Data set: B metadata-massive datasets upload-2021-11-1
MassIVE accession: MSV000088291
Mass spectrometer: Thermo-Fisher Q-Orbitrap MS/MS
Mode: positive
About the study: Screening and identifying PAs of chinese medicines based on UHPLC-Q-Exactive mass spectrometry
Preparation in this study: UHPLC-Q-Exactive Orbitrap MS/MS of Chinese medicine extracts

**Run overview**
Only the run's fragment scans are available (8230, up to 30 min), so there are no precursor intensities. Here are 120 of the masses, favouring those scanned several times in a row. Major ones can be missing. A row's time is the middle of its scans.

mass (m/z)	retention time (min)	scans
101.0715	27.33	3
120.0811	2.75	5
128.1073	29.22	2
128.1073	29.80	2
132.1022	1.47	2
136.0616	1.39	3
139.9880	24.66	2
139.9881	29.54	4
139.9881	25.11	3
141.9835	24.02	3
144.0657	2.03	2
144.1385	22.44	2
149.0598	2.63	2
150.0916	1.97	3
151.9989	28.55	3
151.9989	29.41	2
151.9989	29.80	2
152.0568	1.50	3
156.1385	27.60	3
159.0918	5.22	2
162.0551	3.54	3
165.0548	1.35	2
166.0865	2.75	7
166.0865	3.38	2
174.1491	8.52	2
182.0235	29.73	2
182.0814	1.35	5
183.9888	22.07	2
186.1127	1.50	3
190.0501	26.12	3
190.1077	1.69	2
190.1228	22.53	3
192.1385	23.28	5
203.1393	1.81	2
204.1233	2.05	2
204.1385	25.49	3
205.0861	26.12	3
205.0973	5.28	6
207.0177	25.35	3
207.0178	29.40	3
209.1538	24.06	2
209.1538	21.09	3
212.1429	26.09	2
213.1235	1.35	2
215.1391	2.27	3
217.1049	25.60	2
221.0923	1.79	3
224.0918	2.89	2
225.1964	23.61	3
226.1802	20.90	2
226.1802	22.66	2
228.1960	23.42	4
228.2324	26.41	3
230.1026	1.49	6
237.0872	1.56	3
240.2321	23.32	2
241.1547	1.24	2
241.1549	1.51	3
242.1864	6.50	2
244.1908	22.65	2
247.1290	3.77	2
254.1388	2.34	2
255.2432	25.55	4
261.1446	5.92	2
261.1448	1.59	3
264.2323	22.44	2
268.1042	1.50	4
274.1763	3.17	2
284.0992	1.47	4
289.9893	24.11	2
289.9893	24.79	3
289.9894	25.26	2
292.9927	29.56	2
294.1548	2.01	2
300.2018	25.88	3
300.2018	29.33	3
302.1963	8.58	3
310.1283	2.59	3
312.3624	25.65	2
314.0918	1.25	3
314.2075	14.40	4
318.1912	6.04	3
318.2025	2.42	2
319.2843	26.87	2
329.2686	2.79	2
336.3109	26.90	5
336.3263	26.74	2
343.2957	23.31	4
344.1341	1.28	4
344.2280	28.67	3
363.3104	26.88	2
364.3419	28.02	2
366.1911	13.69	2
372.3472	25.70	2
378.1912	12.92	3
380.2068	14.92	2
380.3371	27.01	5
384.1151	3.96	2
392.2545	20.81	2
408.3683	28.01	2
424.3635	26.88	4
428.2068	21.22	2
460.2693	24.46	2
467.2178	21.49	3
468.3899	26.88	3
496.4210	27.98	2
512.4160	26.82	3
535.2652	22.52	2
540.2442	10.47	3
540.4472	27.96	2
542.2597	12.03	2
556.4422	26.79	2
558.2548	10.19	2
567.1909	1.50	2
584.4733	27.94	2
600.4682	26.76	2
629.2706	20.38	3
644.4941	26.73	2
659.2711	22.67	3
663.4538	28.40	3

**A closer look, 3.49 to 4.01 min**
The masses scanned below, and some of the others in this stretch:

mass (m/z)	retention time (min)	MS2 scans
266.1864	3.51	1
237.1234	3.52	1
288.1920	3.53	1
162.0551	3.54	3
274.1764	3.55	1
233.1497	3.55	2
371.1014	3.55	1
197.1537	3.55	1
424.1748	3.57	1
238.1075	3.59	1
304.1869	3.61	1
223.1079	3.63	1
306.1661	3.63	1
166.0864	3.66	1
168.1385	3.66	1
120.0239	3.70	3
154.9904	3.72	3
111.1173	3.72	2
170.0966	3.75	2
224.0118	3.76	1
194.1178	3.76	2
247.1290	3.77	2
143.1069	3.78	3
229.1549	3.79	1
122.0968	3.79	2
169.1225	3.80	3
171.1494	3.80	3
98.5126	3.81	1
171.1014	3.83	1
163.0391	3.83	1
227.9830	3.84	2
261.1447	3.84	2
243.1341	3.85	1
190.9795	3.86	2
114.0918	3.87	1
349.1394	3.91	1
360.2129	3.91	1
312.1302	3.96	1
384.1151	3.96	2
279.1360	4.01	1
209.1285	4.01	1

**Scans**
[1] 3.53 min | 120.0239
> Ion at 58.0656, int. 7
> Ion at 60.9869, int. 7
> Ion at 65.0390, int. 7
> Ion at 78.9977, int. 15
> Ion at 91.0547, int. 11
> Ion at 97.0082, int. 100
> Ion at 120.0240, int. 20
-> No confident match or formula.

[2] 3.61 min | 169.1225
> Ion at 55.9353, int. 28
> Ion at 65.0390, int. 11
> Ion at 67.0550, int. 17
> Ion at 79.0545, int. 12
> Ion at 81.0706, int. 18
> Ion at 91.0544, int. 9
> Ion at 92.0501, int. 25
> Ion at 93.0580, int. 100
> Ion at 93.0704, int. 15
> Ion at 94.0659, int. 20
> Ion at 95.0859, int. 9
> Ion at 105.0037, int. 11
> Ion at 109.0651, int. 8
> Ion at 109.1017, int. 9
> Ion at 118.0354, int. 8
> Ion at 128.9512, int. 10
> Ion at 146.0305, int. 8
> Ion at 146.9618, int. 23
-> C10H17O2+; most likely C10H16O2 as [M+H]+. No structure assigned. Much of the strong signal is not assigned to this ion.

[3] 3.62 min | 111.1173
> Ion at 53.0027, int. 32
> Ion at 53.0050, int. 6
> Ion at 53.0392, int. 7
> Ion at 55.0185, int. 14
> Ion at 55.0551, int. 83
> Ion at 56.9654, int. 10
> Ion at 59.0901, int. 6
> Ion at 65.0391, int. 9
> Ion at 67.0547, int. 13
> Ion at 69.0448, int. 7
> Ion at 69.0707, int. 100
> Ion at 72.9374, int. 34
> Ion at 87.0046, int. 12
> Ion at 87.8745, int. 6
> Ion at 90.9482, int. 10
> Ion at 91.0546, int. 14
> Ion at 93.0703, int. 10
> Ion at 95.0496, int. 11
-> The ion is C8H15+. (p = 0.98).
Peak formulas, by exact mass:
- 53.0392: C4H5+
- 55.0551: C4H7+
- 67.0547: C5H7+
- 69.0707: C5H9+
Candidates for C8H16O [M+H-H2O]+, with the chance of each:
- Octanal, CCCCCCCC=O 0.07
- 2-Octanone, CCCCCCC(C)=O 0.05
- 1-Octen-3-ol, C=CC(O)CCCCC 0.04
- not listed 0.84

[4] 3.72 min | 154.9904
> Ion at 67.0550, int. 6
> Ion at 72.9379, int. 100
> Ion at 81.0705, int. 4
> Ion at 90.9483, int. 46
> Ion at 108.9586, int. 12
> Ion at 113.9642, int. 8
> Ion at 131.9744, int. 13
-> Reads as iron adduct ion (FeC4H7N2O+). (p = 0.97)

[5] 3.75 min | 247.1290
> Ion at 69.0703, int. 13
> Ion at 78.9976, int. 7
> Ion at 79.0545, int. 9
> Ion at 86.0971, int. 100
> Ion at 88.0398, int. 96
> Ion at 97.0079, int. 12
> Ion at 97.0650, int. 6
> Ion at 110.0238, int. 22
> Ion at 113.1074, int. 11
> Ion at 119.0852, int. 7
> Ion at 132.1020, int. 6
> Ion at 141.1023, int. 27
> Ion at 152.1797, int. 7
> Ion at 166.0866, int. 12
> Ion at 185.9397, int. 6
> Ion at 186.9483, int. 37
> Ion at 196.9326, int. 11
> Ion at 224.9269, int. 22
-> C10H19N2O5+; most likely C10H18N2O5 as [M+H]+. No structure assigned. (p = 0.91).
Peak formulas, by exact mass:
- 69.0703: C5H9+
- 79.0545: C6H7+
- 86.0971: C5H12N+
- 88.0398: C3H6NO2+
- 97.0650: C6H9O+
- 110.0238: C5H4NO2+
- 113.1074: C6H13N2+
- 119.0852: C9H11+
- 132.1020: C6H14NO2+
- 141.1023: C7H13N2O+
- 166.0866: C9H12NO2+
Candidates for C10H18N2O5 [M+H]+, with the chance of each:
- Leu-Asp, CC(C)CC(N)C(=O)NC(CC(=O)O)C(=O)O 0.13
- Asp-Ile, CCC(C)C(NC(=O)C(N)CC(=O)O)C(=O)O 0.07
- Ile-Asp, CCC(C)C(N)C(=O)NC(CC(=O)O)C(=O)O 0.03
- not listed 0.77

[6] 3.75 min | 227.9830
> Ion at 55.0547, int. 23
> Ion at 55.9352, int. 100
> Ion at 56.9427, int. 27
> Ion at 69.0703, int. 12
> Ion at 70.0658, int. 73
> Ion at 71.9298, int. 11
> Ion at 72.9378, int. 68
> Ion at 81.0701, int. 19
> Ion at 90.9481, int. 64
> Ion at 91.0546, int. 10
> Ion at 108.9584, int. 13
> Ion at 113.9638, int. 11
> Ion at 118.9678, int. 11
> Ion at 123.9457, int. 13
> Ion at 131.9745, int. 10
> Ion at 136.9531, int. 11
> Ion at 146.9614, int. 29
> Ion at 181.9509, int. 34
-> Likely inorganic or metal-containing ion. (p = 0.80)

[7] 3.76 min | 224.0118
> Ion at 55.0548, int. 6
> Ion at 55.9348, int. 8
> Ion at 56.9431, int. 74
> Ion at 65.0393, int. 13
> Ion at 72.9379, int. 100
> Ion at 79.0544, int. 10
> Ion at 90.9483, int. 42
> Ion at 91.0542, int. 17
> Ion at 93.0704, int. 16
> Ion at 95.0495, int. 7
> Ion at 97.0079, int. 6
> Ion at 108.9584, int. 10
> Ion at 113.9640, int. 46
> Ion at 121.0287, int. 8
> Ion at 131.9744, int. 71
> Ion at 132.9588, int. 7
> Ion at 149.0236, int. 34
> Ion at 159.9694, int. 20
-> Likely inorganic or metal-containing ion. (p = 0.80)

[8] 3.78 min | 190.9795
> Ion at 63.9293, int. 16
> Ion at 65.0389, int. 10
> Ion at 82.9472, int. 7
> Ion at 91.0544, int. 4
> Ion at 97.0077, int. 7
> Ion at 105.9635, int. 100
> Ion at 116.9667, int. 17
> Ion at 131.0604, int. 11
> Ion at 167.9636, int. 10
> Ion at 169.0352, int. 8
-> Reads as calcium adduct ion (CaC3H7N2O3S+). (p = 0.53)

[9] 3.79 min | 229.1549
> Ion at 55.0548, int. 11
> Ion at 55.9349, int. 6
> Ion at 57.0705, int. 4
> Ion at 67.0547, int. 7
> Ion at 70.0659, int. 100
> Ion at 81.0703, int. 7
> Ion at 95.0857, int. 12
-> C11H21N2O3+; most likely C11H20N2O3 as [M+H]+. No structure assigned. (p = 0.76).
Peak formulas, by exact mass:
- 55.0548: C4H7+
- 57.0705: C4H9+
- 67.0547: C5H7+
- 70.0659: C4H8N+
- 81.0703: C6H9+
- 95.0857: C7H11+

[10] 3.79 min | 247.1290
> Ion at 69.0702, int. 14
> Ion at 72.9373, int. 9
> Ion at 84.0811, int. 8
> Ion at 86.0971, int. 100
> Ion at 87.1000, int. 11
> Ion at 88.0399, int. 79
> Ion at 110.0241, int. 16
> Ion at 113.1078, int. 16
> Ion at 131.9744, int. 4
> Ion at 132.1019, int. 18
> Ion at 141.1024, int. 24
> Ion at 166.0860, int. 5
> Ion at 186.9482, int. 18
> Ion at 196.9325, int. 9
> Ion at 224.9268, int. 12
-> Likely aspartylleucine, CC(C)CC(NC(=O)C(N)CC(=O)O)C(=O)O or a close isomer (C10H18N2O5, [M+H]+). (p = 0.88).
Peak formulas, by exact mass:
- 69.0702: C5H9+
- 84.0811: C5H10N+
- 86.0971: C5H12N+
- 88.0399: C3H6NO2+
- 110.0241: C5H4NO2+
- 113.1078: C6H13N2+
- 132.1019: C6H14NO2+
- 141.1024: C7H13N2O+
- 166.0860: C9H12NO2+
Candidates for C10H18N2O5 [M+H]+, with the chance of each:
- aspartylleucine, CC(C)CC(NC(=O)C(N)CC(=O)O)C(=O)O 0.30
- Asp-Ile, CCC(C)C(NC(=O)C(N)CC(=O)O)C(=O)O 0.08
- not listed 0.62

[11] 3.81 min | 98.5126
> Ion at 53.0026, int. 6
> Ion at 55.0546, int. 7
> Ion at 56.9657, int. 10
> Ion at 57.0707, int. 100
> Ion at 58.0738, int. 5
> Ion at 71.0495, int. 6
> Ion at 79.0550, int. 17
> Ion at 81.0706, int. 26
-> Not annotated.

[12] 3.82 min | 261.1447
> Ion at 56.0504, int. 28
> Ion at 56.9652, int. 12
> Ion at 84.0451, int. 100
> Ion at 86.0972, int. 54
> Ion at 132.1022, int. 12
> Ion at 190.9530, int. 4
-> C11H21N2O5+; most likely C11H20N2O5 as [M+H]+. No structure assigned. (p = 0.94). Class: Carboxylic acids and derivatives.
Peak formulas, by exact mass:
- 56.0504: C3H6N+
- 84.0451: C4H6NO+
- 86.0972: C5H12N+
- 132.1022: C6H14NO2+
Candidates for C11H20N2O5 [M+H]+, with the chance of each:
- gamma-Glutamylleucine, CC(C)CC(NC(=O)CCC(N)C(=O)O)C(=O)O 0.19
- gamma-Glu-Ile, CCC(C)C(NC(=O)CCC(N)C(=O)O)C(=O)O 0.11
- Glu-Leu, CC(C)CC(NC(=O)C(N)CCC(=O)O)C(=O)O 0.09
- not listed 0.61

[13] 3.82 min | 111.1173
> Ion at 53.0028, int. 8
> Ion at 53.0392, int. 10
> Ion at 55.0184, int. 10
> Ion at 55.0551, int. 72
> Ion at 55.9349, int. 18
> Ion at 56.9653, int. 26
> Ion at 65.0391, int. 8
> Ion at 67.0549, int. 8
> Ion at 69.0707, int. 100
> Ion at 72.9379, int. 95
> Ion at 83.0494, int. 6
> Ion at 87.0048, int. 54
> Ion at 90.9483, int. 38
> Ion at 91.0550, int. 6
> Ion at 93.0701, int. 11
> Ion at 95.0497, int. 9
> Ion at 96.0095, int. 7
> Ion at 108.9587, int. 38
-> The ion is C8H15+. Much of the strong signal is not assigned to this ion.

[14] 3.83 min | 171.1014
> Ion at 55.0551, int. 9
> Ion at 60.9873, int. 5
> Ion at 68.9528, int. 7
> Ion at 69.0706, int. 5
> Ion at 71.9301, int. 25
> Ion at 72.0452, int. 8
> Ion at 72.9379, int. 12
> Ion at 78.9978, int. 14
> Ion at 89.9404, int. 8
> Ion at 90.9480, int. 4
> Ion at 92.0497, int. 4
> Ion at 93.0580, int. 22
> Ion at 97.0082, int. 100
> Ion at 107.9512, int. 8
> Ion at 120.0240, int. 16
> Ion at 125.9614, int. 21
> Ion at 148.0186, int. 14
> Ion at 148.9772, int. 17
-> Ion formula probably C9H15O3+. This spectrum alone may not be enough to confirm it. Much of the strong signal is not assigned to this ion.

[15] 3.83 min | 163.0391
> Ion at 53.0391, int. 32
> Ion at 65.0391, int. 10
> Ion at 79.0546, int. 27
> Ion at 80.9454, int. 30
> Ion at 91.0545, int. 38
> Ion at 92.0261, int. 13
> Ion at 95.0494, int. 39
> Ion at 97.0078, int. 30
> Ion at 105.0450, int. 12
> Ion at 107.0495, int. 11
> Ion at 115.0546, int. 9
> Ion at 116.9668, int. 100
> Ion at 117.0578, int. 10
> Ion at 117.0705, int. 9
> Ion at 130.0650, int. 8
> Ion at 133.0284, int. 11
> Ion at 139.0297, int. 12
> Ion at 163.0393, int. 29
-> C9H7O3+; most likely C9H6O3 as [M+H]+. No structure assigned.

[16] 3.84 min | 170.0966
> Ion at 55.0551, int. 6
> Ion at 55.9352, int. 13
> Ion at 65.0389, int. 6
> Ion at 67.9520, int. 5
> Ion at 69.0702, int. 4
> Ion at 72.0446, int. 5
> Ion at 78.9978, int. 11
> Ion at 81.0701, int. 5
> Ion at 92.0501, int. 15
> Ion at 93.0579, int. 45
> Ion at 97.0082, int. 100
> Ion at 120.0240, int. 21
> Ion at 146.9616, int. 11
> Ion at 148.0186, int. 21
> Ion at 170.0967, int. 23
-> The ion is C12H12N+.

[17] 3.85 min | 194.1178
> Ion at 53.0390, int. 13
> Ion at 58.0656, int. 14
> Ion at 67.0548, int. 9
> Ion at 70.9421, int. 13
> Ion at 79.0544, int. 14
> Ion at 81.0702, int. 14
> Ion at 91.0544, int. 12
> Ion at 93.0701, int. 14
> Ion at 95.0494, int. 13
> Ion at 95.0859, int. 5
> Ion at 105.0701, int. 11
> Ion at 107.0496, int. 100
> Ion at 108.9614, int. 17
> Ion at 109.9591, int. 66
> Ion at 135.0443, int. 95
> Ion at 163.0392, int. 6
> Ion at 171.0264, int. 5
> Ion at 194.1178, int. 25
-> C11H16NO2+; most likely C11H15NO2 as [M+H]+. No structure assigned. (p = 0.94).
Peak formulas, by exact mass:
- 53.0390: C4H5+
- 58.0656: C3H8N+
- 67.0548: C5H7+
- 79.0544: C6H7+
- 81.0702: C6H9+
- 91.0544: C7H7+
- 93.0701: C7H9+
- 95.0494: C6H7O+
- 95.0859: C7H11+
- 105.0701: C8H9+
- 107.0496: C7H7O+
- 135.0443: C8H7O2+
- 194.1178: precursor

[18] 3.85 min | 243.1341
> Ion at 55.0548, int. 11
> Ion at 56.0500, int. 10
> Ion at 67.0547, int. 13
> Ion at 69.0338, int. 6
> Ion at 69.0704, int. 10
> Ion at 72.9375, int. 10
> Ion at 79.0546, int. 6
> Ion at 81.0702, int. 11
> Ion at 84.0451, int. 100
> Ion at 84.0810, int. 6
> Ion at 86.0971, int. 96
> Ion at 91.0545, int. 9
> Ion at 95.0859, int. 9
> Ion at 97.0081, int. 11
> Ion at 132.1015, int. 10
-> The ion is C11H19N2O4+. (p = 1.00).
Peak formulas, by exact mass:
- 55.0548: C4H7+
- 56.0500: C3H6N+
- 67.0547: C5H7+
- 69.0338: C4H5O+
- 69.0704: C5H9+
- 79.0546: C6H7+
- 81.0702: C6H9+
- 84.0451: C4H6NO+
- 84.0810: C5H10N+
- 86.0971: C5H12N+
- 91.0545: C7H7+
- 95.0859: C7H11+
- 132.1015: C6H14NO2+

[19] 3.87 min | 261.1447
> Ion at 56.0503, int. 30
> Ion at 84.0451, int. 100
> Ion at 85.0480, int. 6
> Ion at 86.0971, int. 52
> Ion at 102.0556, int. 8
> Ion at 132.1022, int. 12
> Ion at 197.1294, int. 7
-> C11H21N2O5+; most likely C11H20N2O5 as [M+H]+. No structure assigned. (p = 0.96).
Peak formulas, by exact mass:
- 56.0503: C3H6N+
- 84.0451: C4H6NO+
- 86.0971: C5H12N+
- 102.0556: C4H8NO2+
- 132.1022: C6H14NO2+
- 197.1294: C10H17N2O2+
Candidates for C11H20N2O5 [M+H]+, with the chance of each:
- Glu-Leu, CC(C)CC(NC(=O)C(N)CCC(=O)O)C(=O)O 0.50
- glutamylisoleucine, CCC(C)C(NC(=O)C(N)CCC(=O)O)C(=O)O 0.04
- not listed 0.46

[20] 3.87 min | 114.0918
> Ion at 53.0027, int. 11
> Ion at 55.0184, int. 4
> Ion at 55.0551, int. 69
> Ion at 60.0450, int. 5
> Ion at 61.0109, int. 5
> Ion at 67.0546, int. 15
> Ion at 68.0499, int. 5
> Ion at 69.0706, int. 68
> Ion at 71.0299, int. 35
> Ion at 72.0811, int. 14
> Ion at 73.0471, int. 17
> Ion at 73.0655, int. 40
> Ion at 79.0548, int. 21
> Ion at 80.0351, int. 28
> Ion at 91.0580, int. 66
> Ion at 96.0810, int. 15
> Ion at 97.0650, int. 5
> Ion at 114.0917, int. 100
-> The ion is C6H12NO+. (p = 0.99).
Peak formulas, by exact mass:
- 53.0027: C3HO+
- 55.0184: C3H3O+
- 55.0551: C4H7+
- 60.0450: C2H6NO+
- 67.0546: C5H7+
- 68.0499: C4H6N+
- 69.0706: C5H9+
- 72.0811: C4H10N+
- 73.0655: C4H9O+
- 79.0548: C6H7+
- 96.0810: C6H10N+
- 97.0650: C6H9O+
- 114.0917: precursor

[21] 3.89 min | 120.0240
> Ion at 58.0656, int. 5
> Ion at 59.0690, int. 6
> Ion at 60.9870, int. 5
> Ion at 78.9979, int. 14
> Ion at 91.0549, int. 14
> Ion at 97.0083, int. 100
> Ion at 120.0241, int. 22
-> No confident match or formula.

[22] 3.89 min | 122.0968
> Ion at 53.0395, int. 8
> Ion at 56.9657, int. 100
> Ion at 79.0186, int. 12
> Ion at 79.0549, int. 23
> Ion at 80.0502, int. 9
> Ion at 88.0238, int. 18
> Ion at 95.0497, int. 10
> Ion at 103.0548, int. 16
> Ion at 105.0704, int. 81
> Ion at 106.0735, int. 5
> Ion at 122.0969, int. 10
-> The ion is C8H12N+. This scan alone may not settle the call. Much of the strong signal is not assigned to this ion.

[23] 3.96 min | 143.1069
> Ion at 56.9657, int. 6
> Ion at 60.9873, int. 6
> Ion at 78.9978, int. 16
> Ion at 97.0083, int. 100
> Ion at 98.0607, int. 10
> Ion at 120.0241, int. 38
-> Ion formula probably C8H15O2+. This spectrum alone may not be enough to confirm it. Much of the strong signal is not assigned to this ion.

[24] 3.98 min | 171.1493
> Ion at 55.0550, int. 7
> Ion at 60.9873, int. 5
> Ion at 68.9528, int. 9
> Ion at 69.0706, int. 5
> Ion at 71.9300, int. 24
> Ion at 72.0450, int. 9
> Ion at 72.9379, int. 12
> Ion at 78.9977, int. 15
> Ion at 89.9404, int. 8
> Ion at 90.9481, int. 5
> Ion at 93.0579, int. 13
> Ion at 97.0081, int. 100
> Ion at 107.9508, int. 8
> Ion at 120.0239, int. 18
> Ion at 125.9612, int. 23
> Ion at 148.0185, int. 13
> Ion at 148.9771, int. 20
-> Ion formula probably C9H19N2O+. This spectrum alone may not be enough to confirm it. Much of the strong signal is not assigned to this ion.

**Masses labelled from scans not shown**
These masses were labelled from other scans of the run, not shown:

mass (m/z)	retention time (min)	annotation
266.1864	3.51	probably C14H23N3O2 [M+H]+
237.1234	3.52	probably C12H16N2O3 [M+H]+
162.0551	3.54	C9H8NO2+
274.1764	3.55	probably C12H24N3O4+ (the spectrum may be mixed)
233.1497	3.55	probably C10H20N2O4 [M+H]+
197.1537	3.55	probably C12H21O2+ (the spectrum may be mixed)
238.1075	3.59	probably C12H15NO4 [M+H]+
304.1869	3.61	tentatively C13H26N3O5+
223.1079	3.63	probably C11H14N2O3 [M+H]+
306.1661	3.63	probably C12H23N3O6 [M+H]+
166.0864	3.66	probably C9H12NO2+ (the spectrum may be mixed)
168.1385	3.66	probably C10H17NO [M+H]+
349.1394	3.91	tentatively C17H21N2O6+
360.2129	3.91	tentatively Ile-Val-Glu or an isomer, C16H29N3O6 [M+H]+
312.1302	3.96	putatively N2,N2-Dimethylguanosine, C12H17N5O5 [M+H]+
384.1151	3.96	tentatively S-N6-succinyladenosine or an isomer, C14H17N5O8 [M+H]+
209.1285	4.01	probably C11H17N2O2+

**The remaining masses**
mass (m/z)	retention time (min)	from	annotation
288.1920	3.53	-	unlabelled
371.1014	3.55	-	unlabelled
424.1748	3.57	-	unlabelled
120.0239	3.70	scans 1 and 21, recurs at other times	unlabelled (perhaps background, or a peak's tail)
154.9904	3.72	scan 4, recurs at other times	probably an iron adduct ion (perhaps background, or a peak's tail)
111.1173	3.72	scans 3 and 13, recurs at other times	C8H15+ (perhaps background, or a peak's tail)
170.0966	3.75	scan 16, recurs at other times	probably C12H12N+ (perhaps background, or a peak's tail)
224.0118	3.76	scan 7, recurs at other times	probably an inorganic or metal-containing ion (perhaps background, or a peak's tail)
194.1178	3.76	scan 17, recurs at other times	probably C11H15NO2 [M+H]+ (perhaps background, or a peak's tail)
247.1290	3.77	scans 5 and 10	likely aspartylleucine or an isomer, C10H18N2O5 [M+H]+
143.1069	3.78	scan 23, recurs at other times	tentatively C8H15O2+ (the spectrum may be mixed) (perhaps background, or a peak's tail)
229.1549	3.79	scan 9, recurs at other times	probably C11H20N2O3 [M+H]+ (perhaps background, or a peak's tail)
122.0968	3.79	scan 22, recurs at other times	probably C8H12N+ (the spectrum may be mixed) (perhaps background, or a peak's tail)
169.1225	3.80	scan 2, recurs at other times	probably C10H16O2 [M+H]+ (the spectrum may be mixed) (perhaps background, or a peak's tail)
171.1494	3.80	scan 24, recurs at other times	tentatively C9H19N2O+ (the spectrum may be mixed) (perhaps background, or a peak's tail)
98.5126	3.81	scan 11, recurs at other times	unlabelled (perhaps background, or a peak's tail)
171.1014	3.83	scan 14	tentatively C9H15O3+ (the spectrum may be mixed)
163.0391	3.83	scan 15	probably C9H6O3 [M+H]+
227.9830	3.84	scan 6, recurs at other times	probably an inorganic or metal-containing ion (perhaps background, or a peak's tail)
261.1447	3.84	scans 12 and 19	probably C11H20N2O5 [M+H]+
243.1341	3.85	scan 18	C11H19N2O4+
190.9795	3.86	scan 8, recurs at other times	probably a calcium adduct ion (perhaps background, or a peak's tail)
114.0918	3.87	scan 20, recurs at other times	C6H12NO+ (perhaps background, or a peak's tail)
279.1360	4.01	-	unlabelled